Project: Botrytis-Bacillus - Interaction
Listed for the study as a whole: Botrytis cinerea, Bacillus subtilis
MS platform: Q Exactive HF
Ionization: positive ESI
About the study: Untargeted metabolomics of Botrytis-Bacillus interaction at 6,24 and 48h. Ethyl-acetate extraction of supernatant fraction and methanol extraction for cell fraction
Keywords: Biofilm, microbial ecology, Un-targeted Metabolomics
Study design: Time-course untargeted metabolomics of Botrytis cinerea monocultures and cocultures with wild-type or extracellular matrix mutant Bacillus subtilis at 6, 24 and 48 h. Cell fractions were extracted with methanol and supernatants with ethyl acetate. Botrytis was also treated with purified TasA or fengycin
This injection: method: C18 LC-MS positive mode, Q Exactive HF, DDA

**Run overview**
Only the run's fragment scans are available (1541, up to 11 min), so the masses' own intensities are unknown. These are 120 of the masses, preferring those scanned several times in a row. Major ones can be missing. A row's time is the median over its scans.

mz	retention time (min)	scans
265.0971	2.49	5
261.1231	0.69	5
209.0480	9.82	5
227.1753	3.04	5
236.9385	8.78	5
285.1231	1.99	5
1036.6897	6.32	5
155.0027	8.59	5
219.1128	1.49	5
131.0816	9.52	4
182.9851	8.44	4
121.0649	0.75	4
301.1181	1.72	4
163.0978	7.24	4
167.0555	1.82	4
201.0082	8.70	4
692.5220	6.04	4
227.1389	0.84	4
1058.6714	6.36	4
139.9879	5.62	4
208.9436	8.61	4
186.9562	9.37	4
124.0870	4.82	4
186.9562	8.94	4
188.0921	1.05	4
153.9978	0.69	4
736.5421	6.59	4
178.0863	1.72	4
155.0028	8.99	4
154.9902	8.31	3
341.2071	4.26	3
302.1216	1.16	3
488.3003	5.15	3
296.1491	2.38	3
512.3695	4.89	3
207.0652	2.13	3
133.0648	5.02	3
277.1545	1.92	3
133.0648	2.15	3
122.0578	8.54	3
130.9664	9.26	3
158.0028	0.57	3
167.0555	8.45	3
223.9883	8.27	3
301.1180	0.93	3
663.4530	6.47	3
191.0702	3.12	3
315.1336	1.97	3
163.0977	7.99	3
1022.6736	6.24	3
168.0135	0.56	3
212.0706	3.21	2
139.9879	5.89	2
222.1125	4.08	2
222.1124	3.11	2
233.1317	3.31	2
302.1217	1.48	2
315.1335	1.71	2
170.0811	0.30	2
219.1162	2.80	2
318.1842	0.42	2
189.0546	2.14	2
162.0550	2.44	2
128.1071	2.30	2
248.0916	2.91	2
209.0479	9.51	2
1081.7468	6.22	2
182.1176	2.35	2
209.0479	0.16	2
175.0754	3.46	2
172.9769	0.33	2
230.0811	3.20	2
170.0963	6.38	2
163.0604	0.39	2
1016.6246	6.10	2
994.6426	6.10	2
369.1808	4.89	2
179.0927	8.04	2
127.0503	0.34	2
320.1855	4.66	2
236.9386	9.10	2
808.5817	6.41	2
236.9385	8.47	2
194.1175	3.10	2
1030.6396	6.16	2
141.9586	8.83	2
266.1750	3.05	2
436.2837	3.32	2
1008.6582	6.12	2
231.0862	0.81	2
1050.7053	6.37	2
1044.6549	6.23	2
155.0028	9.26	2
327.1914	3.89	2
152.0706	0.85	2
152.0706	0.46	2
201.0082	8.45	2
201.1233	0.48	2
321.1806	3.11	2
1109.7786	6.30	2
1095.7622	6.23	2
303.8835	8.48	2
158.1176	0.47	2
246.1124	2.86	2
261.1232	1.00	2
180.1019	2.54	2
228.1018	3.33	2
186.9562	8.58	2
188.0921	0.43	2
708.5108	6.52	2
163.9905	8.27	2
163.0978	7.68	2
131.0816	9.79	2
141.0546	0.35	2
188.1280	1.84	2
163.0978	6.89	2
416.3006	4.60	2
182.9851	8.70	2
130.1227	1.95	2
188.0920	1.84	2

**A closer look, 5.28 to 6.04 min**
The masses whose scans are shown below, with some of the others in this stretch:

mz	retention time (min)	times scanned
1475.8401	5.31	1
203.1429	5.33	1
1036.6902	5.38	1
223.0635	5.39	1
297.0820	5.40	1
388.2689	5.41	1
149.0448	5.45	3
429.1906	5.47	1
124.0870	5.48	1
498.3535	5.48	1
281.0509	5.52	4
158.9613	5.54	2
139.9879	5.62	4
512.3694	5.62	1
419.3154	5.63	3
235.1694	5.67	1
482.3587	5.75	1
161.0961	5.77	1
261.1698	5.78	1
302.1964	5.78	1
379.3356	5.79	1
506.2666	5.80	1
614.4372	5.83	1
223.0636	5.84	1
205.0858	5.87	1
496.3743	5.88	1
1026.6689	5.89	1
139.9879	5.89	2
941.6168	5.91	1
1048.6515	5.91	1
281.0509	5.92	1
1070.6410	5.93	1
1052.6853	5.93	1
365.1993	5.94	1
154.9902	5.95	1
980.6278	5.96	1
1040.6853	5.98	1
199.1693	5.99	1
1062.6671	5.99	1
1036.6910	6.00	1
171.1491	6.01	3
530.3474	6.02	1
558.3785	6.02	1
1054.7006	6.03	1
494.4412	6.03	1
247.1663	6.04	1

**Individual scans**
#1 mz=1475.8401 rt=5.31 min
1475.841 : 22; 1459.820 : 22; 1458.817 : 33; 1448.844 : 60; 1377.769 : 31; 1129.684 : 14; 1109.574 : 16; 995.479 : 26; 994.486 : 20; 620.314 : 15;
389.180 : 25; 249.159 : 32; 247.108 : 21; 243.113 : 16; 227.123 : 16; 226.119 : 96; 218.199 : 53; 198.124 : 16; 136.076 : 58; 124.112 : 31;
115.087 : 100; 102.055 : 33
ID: Losses from the precursor: NH3 to 1458.817. Fragment formulas: 226.119 C10H16N3O3+, 115.087 C5H11N2O+. C74H115N12O19+; most likely C74H114N12O19 as [M+H]+. No structure assigned. Likely class: Peptidomimetics.
Chance of each structure for C74H114N12O19 [M+H]+: SNA-60-367-18, CCCCCCCCCCCCCCCC(=O)NC(CCC(=O)O)C(=O)NC(CCCN)C(=O)NC1Cc2ccc(cc2)OC(=O)C(C(C)CC)N=C(O)C(Cc2ccc(O)cc2)N=C(O)C(CCC(N)=O)N=C(O)C2CCCN2C(=O)C(C(C)C)N=C(O)C(CCC(=O)O)N=C(O)C(C(C)O)N=C1O 10% | SNA-60-367-17, CCC(C)C1N=C(O)C(Cc2ccc(O)cc2)N=C(O)C(CCC(N)=O)N=C(O)C2CCCN2C(=O)C(C(C)C)N=C(O)C(CCC(=O)O)N=C(O)C(C(C)O)N=C(O)C(NC(=O)C(CCCN)NC(=O)C(CCC(=O)O)NC(=O)CCCCCCCCCCCCC(C)C)Cc2ccc(cc2)OC1=O 6% | something else 84%

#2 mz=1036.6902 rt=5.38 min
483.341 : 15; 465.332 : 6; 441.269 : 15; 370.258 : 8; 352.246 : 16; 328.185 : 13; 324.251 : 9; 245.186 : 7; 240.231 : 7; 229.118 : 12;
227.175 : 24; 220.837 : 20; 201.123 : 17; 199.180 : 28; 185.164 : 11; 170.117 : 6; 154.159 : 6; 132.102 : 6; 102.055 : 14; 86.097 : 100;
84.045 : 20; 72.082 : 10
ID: C53H94N7O13+; most likely C53H93N7O13 as [M+H]+. No structure assigned. Likely class: Peptidomimetics.

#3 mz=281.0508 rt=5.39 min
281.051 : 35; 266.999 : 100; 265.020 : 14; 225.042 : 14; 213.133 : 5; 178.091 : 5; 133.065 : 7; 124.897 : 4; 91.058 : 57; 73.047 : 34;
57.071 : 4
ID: Reads as siloxane background ion.

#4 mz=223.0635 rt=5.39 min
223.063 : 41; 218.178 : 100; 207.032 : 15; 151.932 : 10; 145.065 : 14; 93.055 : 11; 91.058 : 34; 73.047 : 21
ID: Reads as metal adduct ion. A better scan would help confirm this.

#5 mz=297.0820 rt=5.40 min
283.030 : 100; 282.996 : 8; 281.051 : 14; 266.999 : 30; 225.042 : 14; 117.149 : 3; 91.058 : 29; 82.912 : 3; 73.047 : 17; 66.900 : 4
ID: Reads as iron adduct ion (FeC10H25O4S+).

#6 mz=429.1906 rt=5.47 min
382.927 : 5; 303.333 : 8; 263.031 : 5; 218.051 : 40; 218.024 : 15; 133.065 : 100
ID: Tentative composition C24H29O7+. A better scan would help confirm this.

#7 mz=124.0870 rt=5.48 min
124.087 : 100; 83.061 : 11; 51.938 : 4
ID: Composition C6H10N3+; not identified further. A better scan would help confirm this.

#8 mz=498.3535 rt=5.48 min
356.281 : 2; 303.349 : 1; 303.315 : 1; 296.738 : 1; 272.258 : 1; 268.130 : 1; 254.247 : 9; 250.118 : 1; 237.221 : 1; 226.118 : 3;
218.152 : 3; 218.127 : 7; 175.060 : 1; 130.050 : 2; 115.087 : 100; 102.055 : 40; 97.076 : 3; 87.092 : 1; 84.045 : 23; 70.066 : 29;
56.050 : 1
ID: Fragment formulas: 115.087 C5H11N2O+, 102.055 C4H8NO2+. Tentative composition C26H48N3O6+.

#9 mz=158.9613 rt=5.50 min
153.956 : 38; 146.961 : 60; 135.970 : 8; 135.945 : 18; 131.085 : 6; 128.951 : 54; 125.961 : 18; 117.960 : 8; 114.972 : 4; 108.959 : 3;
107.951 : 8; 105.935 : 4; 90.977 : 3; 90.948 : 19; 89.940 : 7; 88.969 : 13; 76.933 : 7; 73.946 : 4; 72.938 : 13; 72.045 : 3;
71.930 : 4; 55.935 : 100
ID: Reads as salt cluster ion.

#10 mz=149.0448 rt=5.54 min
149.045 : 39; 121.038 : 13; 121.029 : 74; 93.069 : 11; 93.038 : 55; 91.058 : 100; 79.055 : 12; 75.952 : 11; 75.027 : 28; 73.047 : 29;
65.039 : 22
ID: Small ions: 79.055 C6H7+.

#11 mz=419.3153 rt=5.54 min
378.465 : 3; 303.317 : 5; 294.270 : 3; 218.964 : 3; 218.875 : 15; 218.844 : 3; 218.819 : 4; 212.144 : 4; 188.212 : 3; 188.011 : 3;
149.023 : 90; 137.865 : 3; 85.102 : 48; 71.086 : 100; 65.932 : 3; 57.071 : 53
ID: Assigned product ions: 149.023 C8H5O3+, 85.102 C6H13+, 71.086 C5H11+, 57.071 C4H9+. C26H43O4+; most likely C26H42O4 as [M+H]+. No structure assigned.

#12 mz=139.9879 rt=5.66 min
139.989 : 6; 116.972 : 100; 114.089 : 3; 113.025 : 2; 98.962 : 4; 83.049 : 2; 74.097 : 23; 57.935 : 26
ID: Reads as inorganic or metal-containing ion. A better scan would help confirm this.

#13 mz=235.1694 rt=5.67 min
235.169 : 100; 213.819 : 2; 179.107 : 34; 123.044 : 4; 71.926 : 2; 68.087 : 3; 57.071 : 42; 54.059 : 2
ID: Losses from the precursor: C4H8 to 179.107. Peaks explained: 179.107 C11H15O2+, 123.044 C7H7O2+, 57.071 C4H9+. Likely 3,5-Ditert-butyl-4-hydroxybenzaldehyde, CC(C)(C)c1cc(C=O)cc(C(C)(C)C)c1O (C15H22O2, [M+H]+).
Chance of each structure for C15H22O2 [M+H]+: 3,5-Ditert-butyl-4-hydroxybenzaldehyde, CC(C)(C)c1cc(C=O)cc(C(C)(C)C)c1O 88% | 3,5-Di-tert-butylsalicylaldehyde, CC(C)(C)c1cc(C=O)c(O)c(C(C)(C)C)c1 6% | something else 6%

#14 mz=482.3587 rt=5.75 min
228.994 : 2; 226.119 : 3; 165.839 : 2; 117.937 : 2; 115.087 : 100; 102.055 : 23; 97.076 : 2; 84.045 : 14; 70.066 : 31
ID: Fragment formulas: 115.087 C5H11N2O+, 102.055 C4H8NO2+, 84.045 C4H6NO+, 70.066 C4H8N+. Tentative composition C26H48N3O5+. Likely class: Carboxylic acids and derivatives.

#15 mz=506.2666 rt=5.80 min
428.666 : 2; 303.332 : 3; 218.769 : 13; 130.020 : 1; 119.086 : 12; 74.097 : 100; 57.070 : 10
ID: Candidate ion formulas, none certain: C27H41NO6P+ 0.51. The first would be C27H40NO6P as [M+H]+. Under C27H41NO6P+: assigned product ions: 119.086 C9H11+, 74.097 C4H12N+, 57.070 C4H9+.

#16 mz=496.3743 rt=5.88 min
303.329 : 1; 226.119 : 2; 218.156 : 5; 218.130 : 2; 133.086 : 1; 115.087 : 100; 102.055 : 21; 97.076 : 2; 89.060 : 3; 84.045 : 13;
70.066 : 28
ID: Tentative composition C27H50N3O5+.

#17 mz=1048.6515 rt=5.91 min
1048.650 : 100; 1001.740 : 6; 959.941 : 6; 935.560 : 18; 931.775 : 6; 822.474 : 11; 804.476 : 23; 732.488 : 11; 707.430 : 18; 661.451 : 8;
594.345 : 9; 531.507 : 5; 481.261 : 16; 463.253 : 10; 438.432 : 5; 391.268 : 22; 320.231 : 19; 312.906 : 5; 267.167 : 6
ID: Peaks explained: 320.231 C16H31N3NaO2+, 267.167 C9H23N4O5+. Tentatively CC(C)CCCCCCCC(O)CC(=O)NC(CCC(=O)O)C(=O)NC(CC(C)C)C(=O)NC(CC(C)C)C(=O)NC(C(=O)NC(CC(=O)O)C(=O)NC(CC(C)C)C(=O)NC(CC(C)C)C(=O)O)C(C)C or a related isomer (C51H91N7O14, [M+Na]+).

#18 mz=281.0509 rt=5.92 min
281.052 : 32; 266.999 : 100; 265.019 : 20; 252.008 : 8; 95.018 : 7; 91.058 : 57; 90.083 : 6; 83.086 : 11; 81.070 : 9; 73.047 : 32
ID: Reads as siloxane background ion.

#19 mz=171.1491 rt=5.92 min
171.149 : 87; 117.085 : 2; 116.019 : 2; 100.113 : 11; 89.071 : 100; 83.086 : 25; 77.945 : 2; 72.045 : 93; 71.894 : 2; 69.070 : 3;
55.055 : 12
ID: Assigned product ions: 89.071 C3H9N2O+, 83.086 C6H11+, 72.045 C3H6NO+. C9H19N2O+; most likely C9H18N2O as [M+H]+. No structure assigned.
Chance of each structure for C9H18N2O [M+H]+: 3-Cyclohexyl-1,1-dimethylurea, CN(C)C(=O)NC1CCCCC1 28% | something else 72%

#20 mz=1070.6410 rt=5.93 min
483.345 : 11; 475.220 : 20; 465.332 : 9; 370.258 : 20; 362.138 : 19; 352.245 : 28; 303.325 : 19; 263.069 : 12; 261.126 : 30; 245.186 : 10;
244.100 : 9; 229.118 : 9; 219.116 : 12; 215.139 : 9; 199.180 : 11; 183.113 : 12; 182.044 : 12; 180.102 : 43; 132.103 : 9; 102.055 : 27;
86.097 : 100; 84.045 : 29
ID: C52H92N7O14S+; most likely C52H91N7O14S as [M+H]+. No structure assigned.

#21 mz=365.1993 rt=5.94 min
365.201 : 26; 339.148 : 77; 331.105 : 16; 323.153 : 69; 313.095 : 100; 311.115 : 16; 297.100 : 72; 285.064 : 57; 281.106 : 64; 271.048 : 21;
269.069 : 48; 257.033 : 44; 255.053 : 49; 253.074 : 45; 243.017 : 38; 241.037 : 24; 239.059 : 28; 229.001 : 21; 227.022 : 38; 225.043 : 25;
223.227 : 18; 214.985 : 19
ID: Reads as iron adduct ion (FeC16H37O5+).

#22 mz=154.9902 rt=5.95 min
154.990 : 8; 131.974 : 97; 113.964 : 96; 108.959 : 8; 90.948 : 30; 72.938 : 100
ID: Reads as inorganic or metal-containing ion.

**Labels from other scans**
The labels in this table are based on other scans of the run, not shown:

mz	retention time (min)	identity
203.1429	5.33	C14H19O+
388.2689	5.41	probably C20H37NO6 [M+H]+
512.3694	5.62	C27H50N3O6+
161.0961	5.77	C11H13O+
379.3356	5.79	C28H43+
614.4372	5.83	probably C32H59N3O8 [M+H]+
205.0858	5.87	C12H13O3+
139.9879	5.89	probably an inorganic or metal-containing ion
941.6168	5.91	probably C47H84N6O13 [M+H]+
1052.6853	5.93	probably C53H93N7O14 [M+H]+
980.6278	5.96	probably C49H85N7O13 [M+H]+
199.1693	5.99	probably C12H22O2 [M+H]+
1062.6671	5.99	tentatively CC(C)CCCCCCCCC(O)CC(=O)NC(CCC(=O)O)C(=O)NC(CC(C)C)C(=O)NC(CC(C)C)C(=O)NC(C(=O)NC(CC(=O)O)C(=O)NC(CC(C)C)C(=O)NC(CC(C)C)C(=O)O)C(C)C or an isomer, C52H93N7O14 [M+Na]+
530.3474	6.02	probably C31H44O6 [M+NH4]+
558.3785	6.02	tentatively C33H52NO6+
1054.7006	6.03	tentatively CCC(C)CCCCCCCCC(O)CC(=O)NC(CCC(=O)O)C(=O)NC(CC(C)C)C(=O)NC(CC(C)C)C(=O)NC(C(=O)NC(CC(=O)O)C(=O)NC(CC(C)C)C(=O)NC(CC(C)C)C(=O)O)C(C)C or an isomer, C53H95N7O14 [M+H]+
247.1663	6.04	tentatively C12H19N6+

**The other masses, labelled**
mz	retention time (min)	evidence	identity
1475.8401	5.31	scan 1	probably C74H114N12O19 [M+H]+
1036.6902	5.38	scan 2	probably C53H93N7O13 [M+H]+
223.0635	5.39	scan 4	probably a metal adduct ion
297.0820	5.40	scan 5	probably an iron adduct ion
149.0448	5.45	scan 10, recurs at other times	unknown (perhaps background, or a peak's tail)
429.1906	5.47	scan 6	tentatively C24H29O7+
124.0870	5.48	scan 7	probably C6H10N3+
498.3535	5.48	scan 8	tentatively C26H48N3O6+
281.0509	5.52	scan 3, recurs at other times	probably a siloxane background ion (perhaps background, or a peak's tail)
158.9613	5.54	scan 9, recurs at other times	probably a salt cluster ion (perhaps background, or a peak's tail)
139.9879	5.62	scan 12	probably an inorganic or metal-containing ion
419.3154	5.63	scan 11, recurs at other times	probably C26H42O4 [M+H]+ (perhaps background, or a peak's tail)
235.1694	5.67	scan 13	likely 3,5-Ditert-butyl-4-hydroxybenzaldehyde, C15H22O2 [M+H]+, usually a lab contaminant
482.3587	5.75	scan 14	tentatively C26H48N3O5+
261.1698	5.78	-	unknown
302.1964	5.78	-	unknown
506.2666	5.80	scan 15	unknown
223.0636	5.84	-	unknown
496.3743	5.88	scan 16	tentatively C27H50N3O5+
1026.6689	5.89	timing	probably [M+H]+ of the molecule that gives 1048.6515 (C51H91N7O14)
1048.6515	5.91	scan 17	tentatively CC(C)CCCCCCCC(O)CC(=O)NC(CCC(=O)O)C(=O)NC(CC(C)C)C(=O)NC(CC(C)C)C(=O)NC(C(=O)NC(CC(=O)O)C(=O)NC(CC(C)C)C(=O)NC(CC(C)C)C(=O)O)C(C)C or an isomer, C51H91N7O14 [M+Na]+
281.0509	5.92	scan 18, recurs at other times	probably a siloxane background ion (perhaps background, or a peak's tail)
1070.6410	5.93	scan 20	probably C52H91N7O14S [M+H]+
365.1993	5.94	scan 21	probably an iron adduct ion
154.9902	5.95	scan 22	probably an inorganic or metal-containing ion
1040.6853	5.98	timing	probably [M+H]+ of the molecule that gives 1062.6671 (C52H93N7O14)
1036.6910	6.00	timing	probably [M+H-H2O]+ of the molecule that gives 1054.7006 (C53H95N7O14)
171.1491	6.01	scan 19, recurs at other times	probably C9H18N2O [M+H]+ (perhaps background, or a peak's tail)
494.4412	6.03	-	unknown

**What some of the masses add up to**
- At 5.91 min, 2 masses probably come from one molecule, tentatively CC(C)CCCCCCCC(O)CC(=O)NC(CCC(=O)O)C(=O)NC(CC(C)C)C(=O)NC(CC(C)C)C(=O)NC(C(=O)NC(CC(=O)O)C(=O)NC(CC(C)C)C(=O)NC(CC(C)C)C(=O)O)C(C)C or an isomer (C51H91N7O14): 1048.6515 [M+Na]+ and 1026.6689 [M+H]+.
- At 5.99 min, 2 masses probably come from one molecule, tentatively CC(C)CCCCCCCCC(O)CC(=O)NC(CCC(=O)O)C(=O)NC(CC(C)C)C(=O)NC(CC(C)C)C(=O)NC(C(=O)NC(CC(=O)O)C(=O)NC(CC(C)C)C(=O)NC(CC(C)C)C(=O)O)C(C)C or an isomer (C52H93N7O14): 1062.6671 [M+Na]+ and 1040.6853 [M+H]+.
- At 6.03 min, 2 masses probably come from one molecule, tentatively CCC(C)CCCCCCCCC(O)CC(=O)NC(CCC(=O)O)C(=O)NC(CC(C)C)C(=O)NC(CC(C)C)C(=O)NC(C(=O)NC(CC(=O)O)C(=O)NC(CC(C)C)C(=O)NC(CC(C)C)C(=O)O)C(C)C or an isomer (C53H95N7O14): 1054.7006 [M+H]+ and 1036.6910 [M+H-H2O]+.